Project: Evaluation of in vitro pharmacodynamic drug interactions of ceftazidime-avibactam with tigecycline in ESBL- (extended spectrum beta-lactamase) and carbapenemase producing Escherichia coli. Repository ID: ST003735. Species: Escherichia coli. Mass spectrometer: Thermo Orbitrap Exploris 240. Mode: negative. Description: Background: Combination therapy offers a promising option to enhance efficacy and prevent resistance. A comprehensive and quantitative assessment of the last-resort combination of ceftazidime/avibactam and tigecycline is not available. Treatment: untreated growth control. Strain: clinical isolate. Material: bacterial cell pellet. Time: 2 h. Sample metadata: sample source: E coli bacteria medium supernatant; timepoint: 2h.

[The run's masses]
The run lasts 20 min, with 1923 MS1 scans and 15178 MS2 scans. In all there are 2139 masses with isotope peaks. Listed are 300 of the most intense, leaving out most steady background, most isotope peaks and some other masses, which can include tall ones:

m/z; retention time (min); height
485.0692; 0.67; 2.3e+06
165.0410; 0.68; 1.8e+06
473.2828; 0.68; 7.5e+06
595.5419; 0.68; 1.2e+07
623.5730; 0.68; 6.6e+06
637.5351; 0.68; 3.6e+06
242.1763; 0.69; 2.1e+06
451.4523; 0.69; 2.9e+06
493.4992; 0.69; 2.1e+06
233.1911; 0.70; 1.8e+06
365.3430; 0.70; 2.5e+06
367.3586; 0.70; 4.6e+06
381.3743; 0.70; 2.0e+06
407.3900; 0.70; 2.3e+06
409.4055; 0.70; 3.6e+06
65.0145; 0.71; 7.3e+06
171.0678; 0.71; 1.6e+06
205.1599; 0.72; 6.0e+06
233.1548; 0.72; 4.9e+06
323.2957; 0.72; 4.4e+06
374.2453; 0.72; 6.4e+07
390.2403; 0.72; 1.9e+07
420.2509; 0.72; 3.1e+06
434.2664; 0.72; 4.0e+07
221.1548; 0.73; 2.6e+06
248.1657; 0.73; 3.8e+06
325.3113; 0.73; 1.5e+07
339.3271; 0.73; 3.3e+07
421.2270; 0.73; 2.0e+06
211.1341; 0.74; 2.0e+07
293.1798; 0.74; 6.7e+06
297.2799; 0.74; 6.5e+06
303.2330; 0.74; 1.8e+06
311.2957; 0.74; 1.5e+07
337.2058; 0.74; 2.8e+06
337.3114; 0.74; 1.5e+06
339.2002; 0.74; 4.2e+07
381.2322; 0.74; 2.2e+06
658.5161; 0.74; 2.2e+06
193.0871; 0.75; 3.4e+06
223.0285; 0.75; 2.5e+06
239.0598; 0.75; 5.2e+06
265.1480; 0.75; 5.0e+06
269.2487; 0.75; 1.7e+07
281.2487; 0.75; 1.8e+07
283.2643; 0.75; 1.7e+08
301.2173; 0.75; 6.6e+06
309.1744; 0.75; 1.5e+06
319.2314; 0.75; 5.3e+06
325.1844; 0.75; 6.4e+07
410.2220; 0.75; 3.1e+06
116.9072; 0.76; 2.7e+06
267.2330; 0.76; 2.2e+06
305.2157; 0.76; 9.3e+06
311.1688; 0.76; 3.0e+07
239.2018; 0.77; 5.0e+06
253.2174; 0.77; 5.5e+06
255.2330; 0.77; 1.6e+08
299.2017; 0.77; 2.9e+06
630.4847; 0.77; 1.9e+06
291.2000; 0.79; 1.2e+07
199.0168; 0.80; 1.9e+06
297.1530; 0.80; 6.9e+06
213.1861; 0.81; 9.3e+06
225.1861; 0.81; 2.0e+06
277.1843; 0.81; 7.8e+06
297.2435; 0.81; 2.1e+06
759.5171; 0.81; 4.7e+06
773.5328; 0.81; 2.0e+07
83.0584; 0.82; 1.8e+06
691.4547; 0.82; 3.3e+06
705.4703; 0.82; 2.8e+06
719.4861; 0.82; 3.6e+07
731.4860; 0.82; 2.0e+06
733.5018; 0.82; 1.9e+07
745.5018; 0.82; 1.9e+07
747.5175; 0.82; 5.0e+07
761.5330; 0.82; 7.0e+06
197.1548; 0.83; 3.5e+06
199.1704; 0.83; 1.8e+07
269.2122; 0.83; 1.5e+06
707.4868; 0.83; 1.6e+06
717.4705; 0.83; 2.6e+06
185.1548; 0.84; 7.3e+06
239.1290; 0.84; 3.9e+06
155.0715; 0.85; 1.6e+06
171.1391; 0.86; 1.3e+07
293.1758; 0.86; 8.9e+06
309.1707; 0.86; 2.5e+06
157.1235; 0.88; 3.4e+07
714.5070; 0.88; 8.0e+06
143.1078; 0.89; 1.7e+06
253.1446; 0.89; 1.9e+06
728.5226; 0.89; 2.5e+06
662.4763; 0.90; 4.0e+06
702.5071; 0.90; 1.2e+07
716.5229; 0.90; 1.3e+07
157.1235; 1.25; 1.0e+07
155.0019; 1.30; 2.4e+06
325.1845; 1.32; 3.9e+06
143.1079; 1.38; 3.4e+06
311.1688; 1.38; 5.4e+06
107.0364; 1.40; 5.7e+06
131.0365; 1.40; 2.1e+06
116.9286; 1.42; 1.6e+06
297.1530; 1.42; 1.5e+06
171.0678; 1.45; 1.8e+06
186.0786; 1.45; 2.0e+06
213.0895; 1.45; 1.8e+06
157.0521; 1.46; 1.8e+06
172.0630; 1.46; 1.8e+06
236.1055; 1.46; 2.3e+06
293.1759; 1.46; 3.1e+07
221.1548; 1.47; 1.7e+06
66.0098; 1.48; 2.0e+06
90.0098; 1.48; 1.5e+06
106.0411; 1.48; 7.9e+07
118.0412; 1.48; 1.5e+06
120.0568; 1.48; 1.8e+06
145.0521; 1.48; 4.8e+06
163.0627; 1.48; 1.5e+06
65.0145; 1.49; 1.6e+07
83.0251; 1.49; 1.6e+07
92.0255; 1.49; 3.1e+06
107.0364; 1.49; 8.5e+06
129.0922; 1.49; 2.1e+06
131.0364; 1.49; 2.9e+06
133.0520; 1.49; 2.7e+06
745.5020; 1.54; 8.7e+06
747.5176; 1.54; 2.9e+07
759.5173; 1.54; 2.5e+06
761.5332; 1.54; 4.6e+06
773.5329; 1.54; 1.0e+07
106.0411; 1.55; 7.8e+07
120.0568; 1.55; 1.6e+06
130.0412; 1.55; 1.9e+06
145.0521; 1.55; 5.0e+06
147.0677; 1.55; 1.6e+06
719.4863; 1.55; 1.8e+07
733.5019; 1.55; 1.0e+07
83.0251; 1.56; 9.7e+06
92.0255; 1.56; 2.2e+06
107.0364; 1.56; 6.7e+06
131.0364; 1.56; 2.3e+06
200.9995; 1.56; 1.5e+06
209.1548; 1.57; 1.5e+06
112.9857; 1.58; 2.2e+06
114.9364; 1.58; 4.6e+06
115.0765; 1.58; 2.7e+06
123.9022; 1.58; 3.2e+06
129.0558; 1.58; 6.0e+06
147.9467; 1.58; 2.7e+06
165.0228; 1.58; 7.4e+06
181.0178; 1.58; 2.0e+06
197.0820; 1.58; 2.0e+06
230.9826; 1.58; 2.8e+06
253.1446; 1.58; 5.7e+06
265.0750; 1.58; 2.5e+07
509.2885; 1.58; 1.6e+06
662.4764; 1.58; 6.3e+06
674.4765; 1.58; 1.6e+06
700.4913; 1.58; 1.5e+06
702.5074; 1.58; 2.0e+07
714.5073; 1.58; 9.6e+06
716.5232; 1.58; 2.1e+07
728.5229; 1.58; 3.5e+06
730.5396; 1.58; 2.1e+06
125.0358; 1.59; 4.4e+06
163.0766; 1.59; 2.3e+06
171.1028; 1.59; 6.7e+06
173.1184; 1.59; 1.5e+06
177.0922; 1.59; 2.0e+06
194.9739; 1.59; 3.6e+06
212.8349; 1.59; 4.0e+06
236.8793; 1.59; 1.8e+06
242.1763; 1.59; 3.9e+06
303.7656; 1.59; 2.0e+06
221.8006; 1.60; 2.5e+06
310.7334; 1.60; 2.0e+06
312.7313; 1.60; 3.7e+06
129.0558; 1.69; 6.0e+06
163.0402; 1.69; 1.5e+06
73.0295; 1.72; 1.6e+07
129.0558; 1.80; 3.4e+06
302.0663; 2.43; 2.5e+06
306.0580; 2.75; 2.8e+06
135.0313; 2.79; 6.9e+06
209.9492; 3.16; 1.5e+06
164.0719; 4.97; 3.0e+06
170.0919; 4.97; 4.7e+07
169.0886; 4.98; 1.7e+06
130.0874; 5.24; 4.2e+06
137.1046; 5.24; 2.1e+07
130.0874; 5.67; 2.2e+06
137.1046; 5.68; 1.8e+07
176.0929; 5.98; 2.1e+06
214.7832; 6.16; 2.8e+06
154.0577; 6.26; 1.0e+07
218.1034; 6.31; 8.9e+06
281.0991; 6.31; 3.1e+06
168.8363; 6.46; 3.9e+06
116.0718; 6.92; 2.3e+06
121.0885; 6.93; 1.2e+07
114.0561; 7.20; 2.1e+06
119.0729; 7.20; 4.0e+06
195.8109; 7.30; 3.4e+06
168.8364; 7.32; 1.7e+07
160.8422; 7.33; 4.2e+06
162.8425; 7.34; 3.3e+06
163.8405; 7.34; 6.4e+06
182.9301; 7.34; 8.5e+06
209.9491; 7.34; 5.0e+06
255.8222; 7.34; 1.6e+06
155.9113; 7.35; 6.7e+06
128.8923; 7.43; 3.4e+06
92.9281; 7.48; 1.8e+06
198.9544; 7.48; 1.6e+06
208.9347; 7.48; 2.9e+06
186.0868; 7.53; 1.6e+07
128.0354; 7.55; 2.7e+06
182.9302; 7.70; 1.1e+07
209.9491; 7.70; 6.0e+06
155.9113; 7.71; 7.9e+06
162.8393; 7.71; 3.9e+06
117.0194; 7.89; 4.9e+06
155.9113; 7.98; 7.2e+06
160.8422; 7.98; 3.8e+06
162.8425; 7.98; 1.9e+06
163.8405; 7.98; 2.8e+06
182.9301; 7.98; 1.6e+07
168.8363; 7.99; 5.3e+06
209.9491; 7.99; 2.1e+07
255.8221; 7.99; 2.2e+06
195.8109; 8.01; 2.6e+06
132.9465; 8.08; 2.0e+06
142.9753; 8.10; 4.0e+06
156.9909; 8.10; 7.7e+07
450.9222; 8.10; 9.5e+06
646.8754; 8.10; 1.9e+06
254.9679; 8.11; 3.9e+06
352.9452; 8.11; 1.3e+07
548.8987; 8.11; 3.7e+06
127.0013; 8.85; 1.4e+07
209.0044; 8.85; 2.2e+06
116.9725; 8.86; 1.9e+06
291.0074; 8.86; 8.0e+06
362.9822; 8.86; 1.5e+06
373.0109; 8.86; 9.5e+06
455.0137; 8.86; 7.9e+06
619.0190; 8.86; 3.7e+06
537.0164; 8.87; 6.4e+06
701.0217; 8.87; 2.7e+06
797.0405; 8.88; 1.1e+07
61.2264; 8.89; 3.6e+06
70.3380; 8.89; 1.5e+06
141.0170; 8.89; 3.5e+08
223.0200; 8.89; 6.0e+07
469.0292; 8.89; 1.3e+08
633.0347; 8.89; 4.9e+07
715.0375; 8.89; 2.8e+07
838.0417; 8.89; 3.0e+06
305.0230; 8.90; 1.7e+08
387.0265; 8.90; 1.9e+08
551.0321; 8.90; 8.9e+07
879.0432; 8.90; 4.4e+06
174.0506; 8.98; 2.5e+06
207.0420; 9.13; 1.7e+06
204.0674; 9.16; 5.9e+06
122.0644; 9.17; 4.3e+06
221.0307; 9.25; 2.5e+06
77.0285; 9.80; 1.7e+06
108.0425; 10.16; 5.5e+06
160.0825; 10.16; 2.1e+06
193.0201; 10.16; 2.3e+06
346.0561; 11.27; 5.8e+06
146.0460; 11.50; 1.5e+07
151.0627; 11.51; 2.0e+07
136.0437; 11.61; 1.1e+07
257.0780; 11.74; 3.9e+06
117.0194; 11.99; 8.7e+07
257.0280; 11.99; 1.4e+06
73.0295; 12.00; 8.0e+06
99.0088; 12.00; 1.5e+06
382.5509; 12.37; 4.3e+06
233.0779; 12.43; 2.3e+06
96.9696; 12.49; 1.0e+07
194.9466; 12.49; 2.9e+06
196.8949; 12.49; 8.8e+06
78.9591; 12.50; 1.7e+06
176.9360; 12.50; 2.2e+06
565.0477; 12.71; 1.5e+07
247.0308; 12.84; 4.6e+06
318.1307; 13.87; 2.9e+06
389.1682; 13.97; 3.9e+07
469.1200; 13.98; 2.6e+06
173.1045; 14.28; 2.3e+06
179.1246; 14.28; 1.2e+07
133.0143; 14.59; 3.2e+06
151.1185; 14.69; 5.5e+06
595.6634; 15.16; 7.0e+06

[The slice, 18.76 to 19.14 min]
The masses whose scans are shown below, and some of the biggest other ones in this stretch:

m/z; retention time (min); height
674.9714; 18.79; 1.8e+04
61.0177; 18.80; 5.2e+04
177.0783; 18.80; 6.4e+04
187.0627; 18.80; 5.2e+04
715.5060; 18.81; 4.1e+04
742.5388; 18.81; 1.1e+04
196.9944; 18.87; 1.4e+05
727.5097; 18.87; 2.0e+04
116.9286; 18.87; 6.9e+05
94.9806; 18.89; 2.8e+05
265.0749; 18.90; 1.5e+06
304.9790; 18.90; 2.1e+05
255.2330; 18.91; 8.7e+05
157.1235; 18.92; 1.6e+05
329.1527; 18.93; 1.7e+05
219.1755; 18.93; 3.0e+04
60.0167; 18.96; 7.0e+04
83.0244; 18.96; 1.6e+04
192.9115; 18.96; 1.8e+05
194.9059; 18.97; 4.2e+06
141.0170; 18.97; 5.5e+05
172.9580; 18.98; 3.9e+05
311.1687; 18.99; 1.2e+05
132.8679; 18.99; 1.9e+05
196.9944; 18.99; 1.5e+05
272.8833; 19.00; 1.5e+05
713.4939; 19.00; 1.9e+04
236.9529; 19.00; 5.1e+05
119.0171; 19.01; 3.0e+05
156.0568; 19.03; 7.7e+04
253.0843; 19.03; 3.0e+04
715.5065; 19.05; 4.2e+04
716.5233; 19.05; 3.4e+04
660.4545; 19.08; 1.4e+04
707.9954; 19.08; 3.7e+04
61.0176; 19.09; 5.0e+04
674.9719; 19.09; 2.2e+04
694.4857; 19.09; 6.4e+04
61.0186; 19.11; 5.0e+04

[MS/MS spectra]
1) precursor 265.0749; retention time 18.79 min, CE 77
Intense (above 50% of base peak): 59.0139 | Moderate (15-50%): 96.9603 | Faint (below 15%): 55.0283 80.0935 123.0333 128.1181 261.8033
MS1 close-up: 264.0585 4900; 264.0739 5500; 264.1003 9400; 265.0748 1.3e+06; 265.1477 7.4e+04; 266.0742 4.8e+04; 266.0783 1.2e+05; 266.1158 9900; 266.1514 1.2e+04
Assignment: Ion formula probably C10H17O6S-.
Annotated peaks: 59.0139: C2H3O2- | 96.9603: HO4S-

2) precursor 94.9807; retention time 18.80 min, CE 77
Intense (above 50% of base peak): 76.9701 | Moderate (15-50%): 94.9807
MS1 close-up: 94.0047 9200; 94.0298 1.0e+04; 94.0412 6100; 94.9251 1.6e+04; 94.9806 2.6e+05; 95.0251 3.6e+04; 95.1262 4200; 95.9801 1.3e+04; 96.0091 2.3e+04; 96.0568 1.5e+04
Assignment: The ion is CH3O3S-. A better scan would help confirm this.
Annotated peaks: 76.9701: CHO2S- | 94.9807: CH3O3S- precursor
Possible structures for CH4O3S [M-H]- (probability): Methanesulfonic acid, CS(=O)(=O)O (0.26) | C=S(=O)(O)O (0.05) | hydroxymethanesulfinic acid, O=S(O)CO (0.03) | none of these (0.66)

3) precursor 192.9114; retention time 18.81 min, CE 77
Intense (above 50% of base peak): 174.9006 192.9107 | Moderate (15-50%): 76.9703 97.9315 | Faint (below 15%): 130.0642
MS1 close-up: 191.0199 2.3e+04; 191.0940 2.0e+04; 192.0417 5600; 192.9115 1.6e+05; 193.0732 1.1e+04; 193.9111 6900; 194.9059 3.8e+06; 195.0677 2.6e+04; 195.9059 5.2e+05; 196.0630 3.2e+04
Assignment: Likely inorganic or metal-containing ion. A better scan would help confirm this.

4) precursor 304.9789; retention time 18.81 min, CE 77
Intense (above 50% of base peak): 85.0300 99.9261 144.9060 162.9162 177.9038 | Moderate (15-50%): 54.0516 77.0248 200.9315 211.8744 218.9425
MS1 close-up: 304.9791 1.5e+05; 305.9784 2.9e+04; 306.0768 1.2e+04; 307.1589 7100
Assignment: Likely inorganic or metal-containing ion.

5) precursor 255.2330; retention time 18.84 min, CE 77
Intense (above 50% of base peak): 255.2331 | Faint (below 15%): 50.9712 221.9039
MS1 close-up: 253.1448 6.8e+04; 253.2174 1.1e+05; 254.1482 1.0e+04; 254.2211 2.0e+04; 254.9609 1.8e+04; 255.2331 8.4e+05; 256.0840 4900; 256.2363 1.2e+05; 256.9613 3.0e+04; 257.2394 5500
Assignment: The ion is C16H31O2-. A better scan would help confirm this.

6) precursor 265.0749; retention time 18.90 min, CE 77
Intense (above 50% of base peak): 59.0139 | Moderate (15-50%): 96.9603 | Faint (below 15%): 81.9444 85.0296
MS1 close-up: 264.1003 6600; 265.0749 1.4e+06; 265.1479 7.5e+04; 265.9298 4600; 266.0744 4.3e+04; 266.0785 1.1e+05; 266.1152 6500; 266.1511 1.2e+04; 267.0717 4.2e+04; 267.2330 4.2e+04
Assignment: Ion formula probably C10H17O6S-. A better scan would help confirm this.
Annotated peaks: 59.0139: C2H3O2- | 85.0296: C4H5O2- | 96.9603: HO4S-

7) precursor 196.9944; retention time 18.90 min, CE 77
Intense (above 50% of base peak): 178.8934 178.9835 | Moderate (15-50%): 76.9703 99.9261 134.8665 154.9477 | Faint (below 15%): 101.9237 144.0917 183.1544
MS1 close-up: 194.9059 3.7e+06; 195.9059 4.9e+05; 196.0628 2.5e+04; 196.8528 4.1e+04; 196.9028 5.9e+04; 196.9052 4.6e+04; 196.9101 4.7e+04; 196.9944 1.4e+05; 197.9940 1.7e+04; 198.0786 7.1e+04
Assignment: Likely inorganic or metal-containing ion. The spectrum may be mixed.

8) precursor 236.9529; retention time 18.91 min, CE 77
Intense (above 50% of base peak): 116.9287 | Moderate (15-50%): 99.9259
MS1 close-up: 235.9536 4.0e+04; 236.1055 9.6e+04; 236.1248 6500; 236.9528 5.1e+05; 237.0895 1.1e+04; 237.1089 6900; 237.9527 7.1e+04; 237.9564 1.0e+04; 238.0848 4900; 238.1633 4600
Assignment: Likely inorganic or metal-containing ion. A better scan would help confirm this.

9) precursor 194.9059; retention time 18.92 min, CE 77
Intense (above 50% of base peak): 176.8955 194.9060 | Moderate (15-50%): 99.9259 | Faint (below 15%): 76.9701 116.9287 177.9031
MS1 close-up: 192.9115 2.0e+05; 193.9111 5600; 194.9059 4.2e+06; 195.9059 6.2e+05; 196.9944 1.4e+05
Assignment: Likely inorganic or metal-containing ion.

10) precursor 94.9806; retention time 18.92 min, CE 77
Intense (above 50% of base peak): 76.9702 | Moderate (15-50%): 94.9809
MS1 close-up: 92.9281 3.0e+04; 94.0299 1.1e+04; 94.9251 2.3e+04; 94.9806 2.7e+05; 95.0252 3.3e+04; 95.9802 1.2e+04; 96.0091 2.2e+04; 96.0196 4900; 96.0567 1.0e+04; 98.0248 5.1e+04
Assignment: Ion formula probably CH3O3S-.
Annotated peaks: 76.9702: CHO2S- | 94.9809: CH3O3S- precursor

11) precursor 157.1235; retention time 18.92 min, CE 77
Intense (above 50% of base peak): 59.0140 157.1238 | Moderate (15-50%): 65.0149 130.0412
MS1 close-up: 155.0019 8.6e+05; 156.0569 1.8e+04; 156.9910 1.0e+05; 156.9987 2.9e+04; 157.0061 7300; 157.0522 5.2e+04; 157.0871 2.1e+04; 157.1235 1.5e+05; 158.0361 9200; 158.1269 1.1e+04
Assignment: C9H17O2-; most likely C9H18O2 as [M-H]-. No structure assigned. The spectrum may be mixed.

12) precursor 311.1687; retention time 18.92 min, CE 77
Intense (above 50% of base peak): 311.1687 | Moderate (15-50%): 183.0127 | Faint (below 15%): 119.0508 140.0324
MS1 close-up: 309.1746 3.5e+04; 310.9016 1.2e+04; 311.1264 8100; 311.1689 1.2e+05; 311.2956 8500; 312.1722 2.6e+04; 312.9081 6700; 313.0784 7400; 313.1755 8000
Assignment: Likely C11-LAS, CCCCCCC(CCCC)c1ccc(S(=O)(=O)O)cc1 or a close isomer (C17H28O3S, [M-H]-).
Annotated peaks: 119.0508: C8H7O- | 183.0127: C8H7O3S- | 311.1687: C17H27O3S- precursor
Possible structures for C17H28O3S [M-H]- (probability): C11-LAS, CCCCCCC(CCCC)c1ccc(S(=O)(=O)O)cc1 (0.40) | 4-undecan-3-ylbenzenesulfonic acid, CCCCCCCCC(CC)c1ccc(S(=O)(=O)O)cc1 (0.18) | 4-undecylbenzenesulfonic acid, CCCCCCCCCCCc1ccc(S(=O)(=O)O)cc1 (0.05) | 4-undecan-2-ylbenzenesulfonic acid, CCCCCCCCCC(C)c1ccc(S(=O)(=O)O)cc1 (0.05) | none of these (0.32)

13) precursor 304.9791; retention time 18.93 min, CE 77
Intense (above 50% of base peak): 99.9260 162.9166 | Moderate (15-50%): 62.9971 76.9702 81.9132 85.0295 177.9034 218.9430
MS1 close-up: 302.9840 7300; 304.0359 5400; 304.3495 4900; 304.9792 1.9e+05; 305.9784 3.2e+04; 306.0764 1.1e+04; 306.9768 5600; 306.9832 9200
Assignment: Likely inorganic or metal-containing ion.

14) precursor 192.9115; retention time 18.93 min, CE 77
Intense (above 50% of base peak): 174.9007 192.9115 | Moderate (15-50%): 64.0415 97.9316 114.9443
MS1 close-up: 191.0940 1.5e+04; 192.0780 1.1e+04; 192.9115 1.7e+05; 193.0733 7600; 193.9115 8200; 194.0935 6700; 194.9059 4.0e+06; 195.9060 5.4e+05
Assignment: Likely inorganic or metal-containing ion.

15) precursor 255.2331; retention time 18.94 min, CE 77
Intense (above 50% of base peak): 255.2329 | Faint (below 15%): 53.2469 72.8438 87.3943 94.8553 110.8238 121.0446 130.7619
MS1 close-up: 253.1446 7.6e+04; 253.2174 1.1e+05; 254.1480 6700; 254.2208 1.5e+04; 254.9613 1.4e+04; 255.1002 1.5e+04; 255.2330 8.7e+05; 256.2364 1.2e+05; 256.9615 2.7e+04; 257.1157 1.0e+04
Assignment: The ion is C16H31O2-. A better scan would help confirm this.

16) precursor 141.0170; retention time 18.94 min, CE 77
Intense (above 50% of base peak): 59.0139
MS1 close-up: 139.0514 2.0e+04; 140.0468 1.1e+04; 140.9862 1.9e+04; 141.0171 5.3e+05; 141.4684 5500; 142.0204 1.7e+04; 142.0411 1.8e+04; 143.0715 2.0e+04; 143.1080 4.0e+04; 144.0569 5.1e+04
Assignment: Ion formula probably C4H6NaO4-. Another ion of the same compound would help confirm this.
Annotated peaks: 59.0139: C2H3O2-

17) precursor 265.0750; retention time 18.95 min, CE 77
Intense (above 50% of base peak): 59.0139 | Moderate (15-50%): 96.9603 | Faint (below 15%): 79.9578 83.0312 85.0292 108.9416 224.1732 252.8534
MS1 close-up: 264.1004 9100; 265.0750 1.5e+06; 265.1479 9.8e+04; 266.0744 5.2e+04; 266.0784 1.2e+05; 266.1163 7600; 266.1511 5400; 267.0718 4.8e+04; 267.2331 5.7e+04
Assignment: The ion is C10H17O6S-. A better scan would help confirm this.
Annotated peaks: 59.0139: C2H3O2- | 85.0292: C4H5O2- | 96.9603: HO4S-

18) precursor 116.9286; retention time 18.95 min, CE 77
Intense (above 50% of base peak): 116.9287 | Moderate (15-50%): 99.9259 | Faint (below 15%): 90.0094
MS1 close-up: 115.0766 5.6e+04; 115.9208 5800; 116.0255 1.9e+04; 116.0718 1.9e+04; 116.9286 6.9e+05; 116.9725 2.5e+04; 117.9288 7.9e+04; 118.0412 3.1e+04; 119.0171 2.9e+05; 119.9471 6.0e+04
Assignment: Likely inorganic or metal-containing ion.

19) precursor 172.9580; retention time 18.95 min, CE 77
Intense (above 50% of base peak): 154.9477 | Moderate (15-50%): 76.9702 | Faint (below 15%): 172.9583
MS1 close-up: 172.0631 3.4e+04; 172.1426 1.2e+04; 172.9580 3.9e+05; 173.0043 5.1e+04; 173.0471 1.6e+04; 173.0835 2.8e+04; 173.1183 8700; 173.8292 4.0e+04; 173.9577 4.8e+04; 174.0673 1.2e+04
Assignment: Precursor loses H2O to 154.9477. Tentative formulas, best first: C5H2ClN2OS- 0.44. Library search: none.

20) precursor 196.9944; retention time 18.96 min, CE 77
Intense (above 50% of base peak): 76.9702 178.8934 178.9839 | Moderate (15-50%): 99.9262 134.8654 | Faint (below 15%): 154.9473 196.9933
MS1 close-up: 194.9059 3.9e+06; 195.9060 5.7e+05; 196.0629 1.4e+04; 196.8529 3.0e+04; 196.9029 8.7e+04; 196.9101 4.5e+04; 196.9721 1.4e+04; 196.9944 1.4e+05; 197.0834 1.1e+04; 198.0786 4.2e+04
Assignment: Likely inorganic or metal-containing ion. The spectrum may be mixed.

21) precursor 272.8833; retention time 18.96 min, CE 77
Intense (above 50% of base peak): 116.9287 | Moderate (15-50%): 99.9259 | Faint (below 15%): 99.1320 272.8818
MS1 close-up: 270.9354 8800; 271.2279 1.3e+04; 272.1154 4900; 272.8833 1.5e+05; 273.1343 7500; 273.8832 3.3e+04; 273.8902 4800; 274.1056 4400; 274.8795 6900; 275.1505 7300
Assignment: Likely inorganic or metal-containing ion. A better scan would help confirm this.

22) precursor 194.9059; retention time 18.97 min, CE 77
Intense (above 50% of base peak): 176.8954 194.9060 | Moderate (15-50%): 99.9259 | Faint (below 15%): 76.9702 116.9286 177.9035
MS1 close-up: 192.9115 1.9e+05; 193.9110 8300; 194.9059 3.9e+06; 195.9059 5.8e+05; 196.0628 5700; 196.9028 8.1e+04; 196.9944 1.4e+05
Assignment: Likely inorganic or metal-containing ion.

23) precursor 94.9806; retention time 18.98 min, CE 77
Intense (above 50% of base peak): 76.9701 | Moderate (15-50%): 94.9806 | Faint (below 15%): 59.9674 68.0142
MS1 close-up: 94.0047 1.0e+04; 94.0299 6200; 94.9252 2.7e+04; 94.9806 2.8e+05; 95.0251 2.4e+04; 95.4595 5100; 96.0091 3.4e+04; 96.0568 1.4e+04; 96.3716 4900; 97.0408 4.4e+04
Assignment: The ion is CH3O3S-. A better scan would help confirm this.
Annotated peaks: 76.9701: CHO2S- | 94.9806: CH3O3S- precursor
Possible structures for CH4O3S [M-H]- (probability): Methanesulfonic acid, CS(=O)(=O)O (0.16) | C=S(=O)(O)O (0.03) | none of these (0.81)

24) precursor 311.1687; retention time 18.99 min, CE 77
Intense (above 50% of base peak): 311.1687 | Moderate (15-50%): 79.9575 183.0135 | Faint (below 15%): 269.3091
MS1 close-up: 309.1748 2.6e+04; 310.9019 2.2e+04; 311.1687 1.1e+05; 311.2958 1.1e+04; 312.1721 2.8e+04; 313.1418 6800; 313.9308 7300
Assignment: The ion is C17H27O3S-. A better scan would help confirm this.

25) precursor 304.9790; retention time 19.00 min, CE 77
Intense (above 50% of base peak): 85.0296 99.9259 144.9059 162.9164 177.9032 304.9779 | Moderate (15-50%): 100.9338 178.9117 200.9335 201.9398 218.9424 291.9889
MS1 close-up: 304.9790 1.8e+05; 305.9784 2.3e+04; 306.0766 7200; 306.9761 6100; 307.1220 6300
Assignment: Likely inorganic or metal-containing ion.

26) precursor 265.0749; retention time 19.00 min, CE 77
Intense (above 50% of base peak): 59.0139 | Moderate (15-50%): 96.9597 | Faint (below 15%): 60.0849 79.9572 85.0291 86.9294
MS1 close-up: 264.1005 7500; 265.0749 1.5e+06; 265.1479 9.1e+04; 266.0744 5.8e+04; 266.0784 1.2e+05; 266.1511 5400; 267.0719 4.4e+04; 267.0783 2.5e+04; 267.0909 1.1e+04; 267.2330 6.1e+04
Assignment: The ion is C10H17O6S-. A better scan would help confirm this.
Annotated peaks: 59.0139: C2H3O2- | 85.0291: C4H5O2- | 96.9597: HO4S-

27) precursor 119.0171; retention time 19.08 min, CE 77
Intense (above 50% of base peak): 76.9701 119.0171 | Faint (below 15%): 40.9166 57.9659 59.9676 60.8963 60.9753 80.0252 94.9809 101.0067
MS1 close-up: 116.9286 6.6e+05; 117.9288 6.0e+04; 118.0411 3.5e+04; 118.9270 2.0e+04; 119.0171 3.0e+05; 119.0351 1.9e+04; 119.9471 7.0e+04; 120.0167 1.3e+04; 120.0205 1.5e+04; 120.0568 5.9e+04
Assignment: Ion formula probably C4H7O2S-. Class: Sulfonyls.
Annotated peaks: 60.9753: CHOS- | 76.9701: CHO2S- | 101.0067: C4H5OS- | 119.0171: C4H7O2S- precursor

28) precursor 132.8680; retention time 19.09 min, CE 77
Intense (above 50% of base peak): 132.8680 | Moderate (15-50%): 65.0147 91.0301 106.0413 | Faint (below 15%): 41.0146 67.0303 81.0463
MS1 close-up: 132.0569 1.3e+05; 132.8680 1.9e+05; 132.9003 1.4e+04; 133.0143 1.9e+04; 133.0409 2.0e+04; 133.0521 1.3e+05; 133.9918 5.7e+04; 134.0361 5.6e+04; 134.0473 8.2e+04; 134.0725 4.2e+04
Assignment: No confident formula. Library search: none. The spectrum may be mixed.

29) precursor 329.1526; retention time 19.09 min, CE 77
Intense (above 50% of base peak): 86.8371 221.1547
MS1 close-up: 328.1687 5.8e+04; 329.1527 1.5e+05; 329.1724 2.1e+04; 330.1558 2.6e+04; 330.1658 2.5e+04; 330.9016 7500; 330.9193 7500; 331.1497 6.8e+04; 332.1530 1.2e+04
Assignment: Tentatively CC(C)(C)C1=CC(O)(CCC(=O)O)C=C(C(C)(C)C)C1=O (C17H26O4, [M+Cl]-). Another ion of the same compound would help confirm this.
Annotated peaks: 221.1547: C14H21O2-

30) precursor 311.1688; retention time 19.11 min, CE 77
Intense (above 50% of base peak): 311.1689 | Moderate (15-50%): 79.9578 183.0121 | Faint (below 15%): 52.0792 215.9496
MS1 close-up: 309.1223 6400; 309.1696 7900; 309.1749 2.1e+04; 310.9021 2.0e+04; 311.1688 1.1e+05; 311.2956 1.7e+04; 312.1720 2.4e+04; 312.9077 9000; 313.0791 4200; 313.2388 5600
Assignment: C17H27O3S-; most likely C17H28O3S as [M-H]-. No structure assigned. Class: Benzene and substituted derivatives.
Annotated peaks: 183.0121: C8H7O3S- | 311.1689: C17H27O3S- precursor
Possible structures for C17H28O3S [M-H]- (probability): 4-undecylbenzenesulfonic acid, CCCCCCCCCCCc1ccc(S(=O)(=O)O)cc1 (0.08) | C11-LAS, CCCCCCC(CCCC)c1ccc(S(=O)(=O)O)cc1 (0.05) | 4-undecan-3-ylbenzenesulfonic acid, CCCCCCCCC(CC)c1ccc(S(=O)(=O)O)cc1 (0.05) | none of these (0.82)

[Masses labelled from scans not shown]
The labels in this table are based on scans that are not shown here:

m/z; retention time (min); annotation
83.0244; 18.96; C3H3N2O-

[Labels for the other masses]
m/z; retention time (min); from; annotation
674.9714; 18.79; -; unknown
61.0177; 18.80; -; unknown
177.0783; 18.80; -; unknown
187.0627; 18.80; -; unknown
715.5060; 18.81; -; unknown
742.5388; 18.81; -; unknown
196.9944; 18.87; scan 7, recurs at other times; probably an inorganic or metal-containing ion (perhaps background, or a peak's tail)
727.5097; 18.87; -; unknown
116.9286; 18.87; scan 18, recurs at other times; probably an inorganic or metal-containing ion (perhaps background, or a peak's tail)
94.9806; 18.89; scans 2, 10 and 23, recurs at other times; probably CH3O3S- (perhaps background, or a peak's tail)
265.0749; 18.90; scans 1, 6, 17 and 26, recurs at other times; tentatively C10H17O6S- (perhaps background, or a peak's tail)
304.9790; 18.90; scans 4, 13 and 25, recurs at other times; probably an inorganic or metal-containing ion (perhaps background, or a peak's tail)
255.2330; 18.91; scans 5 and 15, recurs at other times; probably C16H31O2- (perhaps background, or a peak's tail)
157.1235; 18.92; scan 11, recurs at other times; probably C9H18O2 [M-H]- (the spectrum may be mixed) (perhaps background, or a peak's tail)
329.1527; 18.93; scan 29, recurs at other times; tentatively CC(C)(C)C1=CC(O)(CCC(=O)O)C=C(C(C)(C)C)C1=O, C17H26O4 [M+Cl]-, usually a lab contaminant (perhaps background, or a peak's tail)
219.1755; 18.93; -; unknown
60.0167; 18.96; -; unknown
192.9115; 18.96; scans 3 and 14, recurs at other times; probably an inorganic or metal-containing ion (perhaps background, or a peak's tail)
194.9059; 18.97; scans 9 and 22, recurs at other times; probably an inorganic or metal-containing ion (perhaps background, or a peak's tail)
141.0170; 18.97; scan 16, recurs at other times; tentatively C4H6NaO4- (perhaps background, or a peak's tail)
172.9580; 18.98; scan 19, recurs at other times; unknown (perhaps background, or a peak's tail)
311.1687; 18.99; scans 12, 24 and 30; likely C11-LAS or an isomer, C17H28O3S [M-H]-, usually a lab contaminant
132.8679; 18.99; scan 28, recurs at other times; unknown (perhaps background, or a peak's tail)
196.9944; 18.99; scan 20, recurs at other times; probably an inorganic or metal-containing ion (perhaps background, or a peak's tail)
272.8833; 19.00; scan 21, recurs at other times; probably an inorganic or metal-containing ion (perhaps background, or a peak's tail)
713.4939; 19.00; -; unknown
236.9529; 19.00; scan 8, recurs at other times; probably an inorganic or metal-containing ion (perhaps background, or a peak's tail)
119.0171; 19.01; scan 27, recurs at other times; tentatively C4H7O2S- (perhaps background, or a peak's tail)
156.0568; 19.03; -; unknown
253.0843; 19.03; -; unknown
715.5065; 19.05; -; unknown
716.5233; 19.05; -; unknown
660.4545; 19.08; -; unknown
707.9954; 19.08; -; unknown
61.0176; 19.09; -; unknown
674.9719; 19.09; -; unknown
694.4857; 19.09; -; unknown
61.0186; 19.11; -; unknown